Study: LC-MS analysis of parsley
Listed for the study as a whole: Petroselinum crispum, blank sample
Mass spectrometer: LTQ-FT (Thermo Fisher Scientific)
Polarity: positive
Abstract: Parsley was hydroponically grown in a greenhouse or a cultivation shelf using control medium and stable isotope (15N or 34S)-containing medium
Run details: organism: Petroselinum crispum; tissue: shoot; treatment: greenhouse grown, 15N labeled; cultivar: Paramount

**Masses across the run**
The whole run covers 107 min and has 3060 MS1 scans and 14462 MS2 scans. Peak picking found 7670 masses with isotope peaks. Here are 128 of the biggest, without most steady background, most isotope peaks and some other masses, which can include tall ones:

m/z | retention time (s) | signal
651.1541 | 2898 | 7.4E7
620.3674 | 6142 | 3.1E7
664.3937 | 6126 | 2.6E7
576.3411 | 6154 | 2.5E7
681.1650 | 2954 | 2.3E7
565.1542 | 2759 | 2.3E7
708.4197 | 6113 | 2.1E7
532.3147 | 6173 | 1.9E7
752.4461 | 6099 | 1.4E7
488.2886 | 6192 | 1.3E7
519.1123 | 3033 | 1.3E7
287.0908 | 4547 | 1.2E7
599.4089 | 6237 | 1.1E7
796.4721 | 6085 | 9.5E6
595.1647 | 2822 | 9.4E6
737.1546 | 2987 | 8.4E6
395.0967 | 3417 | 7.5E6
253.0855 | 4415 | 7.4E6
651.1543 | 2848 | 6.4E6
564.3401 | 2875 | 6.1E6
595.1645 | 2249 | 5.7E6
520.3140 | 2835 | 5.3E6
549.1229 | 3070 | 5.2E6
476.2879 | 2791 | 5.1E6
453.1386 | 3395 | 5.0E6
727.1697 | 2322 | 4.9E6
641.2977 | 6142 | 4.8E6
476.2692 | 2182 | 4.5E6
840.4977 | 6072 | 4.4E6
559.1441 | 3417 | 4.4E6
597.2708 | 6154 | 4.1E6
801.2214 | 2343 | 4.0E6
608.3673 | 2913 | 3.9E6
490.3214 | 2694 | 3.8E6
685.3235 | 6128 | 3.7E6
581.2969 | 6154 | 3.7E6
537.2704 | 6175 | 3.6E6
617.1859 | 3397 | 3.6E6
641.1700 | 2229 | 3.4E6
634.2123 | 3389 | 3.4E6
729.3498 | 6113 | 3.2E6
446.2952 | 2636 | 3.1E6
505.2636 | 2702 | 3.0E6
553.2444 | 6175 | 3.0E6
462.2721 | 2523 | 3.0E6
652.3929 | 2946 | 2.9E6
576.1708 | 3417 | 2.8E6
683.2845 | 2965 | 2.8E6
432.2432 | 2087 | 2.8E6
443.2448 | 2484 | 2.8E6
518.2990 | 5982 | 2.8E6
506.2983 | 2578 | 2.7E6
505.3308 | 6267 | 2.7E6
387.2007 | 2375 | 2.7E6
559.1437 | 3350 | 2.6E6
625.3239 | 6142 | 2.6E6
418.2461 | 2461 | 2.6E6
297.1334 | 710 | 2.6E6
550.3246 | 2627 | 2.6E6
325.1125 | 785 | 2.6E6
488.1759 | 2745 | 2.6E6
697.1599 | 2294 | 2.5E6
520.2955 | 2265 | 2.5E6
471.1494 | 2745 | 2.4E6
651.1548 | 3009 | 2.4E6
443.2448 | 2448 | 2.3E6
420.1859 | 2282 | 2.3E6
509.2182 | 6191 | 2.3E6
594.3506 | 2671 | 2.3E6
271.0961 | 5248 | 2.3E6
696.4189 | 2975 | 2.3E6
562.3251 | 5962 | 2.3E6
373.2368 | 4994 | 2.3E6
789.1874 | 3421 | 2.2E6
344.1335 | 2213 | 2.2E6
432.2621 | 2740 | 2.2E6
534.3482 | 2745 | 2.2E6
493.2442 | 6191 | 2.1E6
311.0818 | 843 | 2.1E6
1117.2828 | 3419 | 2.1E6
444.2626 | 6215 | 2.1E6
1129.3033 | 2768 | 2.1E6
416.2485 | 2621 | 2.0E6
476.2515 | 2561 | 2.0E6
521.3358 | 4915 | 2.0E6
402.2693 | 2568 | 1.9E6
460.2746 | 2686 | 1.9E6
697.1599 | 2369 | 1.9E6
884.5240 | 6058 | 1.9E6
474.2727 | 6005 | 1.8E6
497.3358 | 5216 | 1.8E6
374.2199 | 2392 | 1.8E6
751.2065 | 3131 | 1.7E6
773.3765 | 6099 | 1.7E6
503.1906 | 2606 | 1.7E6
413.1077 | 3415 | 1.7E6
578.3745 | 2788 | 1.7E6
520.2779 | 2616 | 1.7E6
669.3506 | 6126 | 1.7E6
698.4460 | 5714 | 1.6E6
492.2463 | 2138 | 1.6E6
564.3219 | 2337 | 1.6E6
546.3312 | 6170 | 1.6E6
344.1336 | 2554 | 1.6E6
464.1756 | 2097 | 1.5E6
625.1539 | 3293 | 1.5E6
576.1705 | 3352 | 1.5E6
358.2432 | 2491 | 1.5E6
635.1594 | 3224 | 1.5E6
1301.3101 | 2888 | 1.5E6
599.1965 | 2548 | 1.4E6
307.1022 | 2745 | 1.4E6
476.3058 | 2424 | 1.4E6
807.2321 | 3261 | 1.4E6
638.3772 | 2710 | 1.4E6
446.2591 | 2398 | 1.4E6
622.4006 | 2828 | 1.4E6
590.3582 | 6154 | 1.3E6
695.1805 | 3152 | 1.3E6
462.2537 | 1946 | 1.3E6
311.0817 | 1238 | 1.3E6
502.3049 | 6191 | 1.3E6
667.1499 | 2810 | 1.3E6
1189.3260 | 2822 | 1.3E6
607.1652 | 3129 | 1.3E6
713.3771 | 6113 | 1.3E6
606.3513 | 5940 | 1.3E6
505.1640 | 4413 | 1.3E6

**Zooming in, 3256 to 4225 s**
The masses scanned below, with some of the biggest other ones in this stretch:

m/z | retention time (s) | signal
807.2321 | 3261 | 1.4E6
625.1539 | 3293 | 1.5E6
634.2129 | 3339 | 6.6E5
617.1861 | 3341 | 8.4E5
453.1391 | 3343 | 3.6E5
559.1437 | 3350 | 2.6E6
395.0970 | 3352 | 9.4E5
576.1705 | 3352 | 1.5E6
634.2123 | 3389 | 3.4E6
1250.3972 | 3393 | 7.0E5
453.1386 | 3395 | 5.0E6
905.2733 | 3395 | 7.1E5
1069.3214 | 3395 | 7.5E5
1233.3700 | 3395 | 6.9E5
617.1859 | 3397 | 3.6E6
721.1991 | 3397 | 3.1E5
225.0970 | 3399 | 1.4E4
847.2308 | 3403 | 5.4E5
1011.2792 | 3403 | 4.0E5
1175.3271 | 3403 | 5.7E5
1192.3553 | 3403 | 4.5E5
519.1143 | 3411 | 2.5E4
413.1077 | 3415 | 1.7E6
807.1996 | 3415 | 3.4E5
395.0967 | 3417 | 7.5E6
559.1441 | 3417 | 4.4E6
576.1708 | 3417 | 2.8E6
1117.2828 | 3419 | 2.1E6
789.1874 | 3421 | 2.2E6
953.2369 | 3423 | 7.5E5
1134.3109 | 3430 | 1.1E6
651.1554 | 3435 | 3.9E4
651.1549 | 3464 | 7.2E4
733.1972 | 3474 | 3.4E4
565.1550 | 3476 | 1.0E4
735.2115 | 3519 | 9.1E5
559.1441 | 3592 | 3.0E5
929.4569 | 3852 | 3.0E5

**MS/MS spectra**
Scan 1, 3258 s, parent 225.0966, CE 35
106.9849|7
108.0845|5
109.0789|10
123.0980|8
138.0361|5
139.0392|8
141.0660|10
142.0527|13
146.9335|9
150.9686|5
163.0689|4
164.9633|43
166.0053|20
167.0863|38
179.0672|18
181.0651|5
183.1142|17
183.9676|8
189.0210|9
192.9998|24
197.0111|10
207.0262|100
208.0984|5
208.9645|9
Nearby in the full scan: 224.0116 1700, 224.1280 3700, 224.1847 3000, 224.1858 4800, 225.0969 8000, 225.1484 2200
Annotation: No confident formula. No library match.

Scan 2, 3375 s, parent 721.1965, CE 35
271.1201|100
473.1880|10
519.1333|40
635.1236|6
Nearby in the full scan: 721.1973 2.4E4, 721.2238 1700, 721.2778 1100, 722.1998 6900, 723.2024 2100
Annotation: Tentative formulas, best first: C27H38N4O17P+, score 0.16. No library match.

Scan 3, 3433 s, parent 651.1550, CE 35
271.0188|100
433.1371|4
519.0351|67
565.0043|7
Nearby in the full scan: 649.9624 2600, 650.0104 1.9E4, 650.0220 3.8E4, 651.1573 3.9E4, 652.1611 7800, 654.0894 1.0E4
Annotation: Tentative formulas, best first: C37H26F3N2O4S+, score 0.23. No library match.

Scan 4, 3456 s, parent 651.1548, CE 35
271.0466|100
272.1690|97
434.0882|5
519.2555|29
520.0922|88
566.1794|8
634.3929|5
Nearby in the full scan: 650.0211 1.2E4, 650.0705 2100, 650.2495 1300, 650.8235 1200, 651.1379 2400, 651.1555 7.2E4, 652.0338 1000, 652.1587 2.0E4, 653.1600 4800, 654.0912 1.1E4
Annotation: Ion formula C29H31O17+; adduct and structure open. This scan alone may not settle the call. Some main peaks are unassigned, so the spectrum may be mixed.

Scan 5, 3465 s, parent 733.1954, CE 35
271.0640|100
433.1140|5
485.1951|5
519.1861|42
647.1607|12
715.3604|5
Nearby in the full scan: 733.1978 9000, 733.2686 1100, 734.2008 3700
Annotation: Tentative formulas, best first: C38H39O11P2+, score 0.11. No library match.

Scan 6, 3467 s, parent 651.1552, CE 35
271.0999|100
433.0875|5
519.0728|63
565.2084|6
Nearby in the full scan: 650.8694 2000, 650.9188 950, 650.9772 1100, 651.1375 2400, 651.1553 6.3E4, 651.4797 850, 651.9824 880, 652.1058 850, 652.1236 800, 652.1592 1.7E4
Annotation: Tentative formulas, best first: C21H37N2O17P2+, score 0.25. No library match.

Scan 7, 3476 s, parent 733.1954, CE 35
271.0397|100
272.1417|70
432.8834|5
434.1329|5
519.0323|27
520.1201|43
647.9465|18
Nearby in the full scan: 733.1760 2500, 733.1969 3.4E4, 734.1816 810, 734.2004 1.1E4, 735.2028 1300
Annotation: Best ion formula, uncertain: C32H38NaO18+.
Peak assignments:
- m/z 272.1417 C17H20O3+•

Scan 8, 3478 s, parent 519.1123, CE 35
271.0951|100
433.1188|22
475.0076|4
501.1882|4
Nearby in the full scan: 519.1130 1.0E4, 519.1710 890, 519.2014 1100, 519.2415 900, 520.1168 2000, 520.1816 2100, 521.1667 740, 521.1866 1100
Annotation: Tentative formulas, best first: C17H28O16P+, score 0.10. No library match.

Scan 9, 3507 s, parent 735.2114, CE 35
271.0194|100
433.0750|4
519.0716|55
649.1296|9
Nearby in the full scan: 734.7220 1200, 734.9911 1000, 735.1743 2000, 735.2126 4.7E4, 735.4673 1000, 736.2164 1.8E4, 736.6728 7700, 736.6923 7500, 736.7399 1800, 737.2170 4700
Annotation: Tentative formulas, best first: C28H40N4O17P+, score 0.11. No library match.

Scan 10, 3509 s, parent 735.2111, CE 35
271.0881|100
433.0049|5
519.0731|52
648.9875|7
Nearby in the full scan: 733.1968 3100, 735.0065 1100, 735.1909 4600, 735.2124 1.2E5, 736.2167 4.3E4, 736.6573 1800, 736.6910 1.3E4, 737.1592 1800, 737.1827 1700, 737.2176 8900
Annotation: Tentative formulas, best first: C28H40N4O17P+, score 0.09. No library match.

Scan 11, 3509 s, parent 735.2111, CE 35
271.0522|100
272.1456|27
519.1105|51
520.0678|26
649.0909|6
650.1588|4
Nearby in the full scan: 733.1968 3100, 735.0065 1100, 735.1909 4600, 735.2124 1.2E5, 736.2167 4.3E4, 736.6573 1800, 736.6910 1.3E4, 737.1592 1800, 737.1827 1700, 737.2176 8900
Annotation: Tentative formulas, best first: C28H40N4O17P+, score 0.13. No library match.

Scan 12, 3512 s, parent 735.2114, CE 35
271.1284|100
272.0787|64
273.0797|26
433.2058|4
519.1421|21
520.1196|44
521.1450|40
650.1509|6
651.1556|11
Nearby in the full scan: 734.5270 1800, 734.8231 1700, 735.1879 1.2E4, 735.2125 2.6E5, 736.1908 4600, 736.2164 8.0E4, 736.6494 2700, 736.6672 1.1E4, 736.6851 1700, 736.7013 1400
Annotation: Tentative formulas, best first: C28H40N4O17P+, score 0.11. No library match.

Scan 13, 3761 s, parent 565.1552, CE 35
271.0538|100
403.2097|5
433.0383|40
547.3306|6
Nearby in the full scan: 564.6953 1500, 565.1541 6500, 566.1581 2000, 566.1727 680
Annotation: Best ion formula, uncertain: C26H29O14+.
Chance of each structure for C26H28O14 [M+H]+:
- Apiin, O=c1cc(-c2ccc(O)cc2)oc2cc(OC3OC(CO)C(O)C(O)C3OC3OCC(O)(CO)C3O)cc(O)c12 13%
- not listed 87%
Peak assignments:
- m/z 433.0383 C19H13O12+

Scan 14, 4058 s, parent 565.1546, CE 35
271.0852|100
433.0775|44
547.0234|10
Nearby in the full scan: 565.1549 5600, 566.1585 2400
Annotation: Best ion formula, uncertain: C26H29O14+. Some main peaks are unassigned, so the spectrum may be mixed.

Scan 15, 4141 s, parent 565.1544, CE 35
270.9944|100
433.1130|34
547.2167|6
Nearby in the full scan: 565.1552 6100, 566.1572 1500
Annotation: Formula C26H28O14 ([M+H]+), rings plus double bonds: 13. No structure assigned.
Peak assignments:
- m/z 433.1130 C21H21O10+

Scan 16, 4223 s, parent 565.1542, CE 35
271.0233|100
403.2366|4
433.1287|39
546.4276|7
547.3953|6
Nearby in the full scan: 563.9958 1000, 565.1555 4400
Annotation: Tentative formulas, best first: C26H29O14+, score 0.87. The first would be C26H28O14 as [M+H]+. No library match.

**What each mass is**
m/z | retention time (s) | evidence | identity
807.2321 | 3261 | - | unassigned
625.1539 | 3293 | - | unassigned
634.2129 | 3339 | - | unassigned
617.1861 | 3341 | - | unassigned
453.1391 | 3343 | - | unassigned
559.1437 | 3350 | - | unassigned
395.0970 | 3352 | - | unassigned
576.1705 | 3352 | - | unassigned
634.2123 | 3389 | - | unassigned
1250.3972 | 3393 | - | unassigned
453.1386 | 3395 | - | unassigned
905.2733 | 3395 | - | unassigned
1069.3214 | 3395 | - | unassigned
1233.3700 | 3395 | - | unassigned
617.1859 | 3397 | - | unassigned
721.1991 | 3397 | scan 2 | unassigned
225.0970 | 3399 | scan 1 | unassigned
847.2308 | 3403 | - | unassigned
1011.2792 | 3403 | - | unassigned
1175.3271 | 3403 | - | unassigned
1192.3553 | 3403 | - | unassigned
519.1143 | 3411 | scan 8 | unassigned
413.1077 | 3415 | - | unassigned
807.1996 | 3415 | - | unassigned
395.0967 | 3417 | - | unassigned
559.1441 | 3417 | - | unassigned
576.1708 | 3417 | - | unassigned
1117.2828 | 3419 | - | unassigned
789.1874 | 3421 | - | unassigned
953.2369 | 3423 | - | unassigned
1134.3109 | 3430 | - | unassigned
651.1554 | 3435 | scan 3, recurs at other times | unassigned (perhaps background, or a peak's tail)
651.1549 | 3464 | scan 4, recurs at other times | probably C29H31O17+ (the spectrum may be mixed) (perhaps background, or a peak's tail)
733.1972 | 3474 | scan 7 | tentatively C32H38NaO18+
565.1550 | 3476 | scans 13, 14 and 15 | probably C26H28O14 [M+H]+
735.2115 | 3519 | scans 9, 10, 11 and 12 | unassigned
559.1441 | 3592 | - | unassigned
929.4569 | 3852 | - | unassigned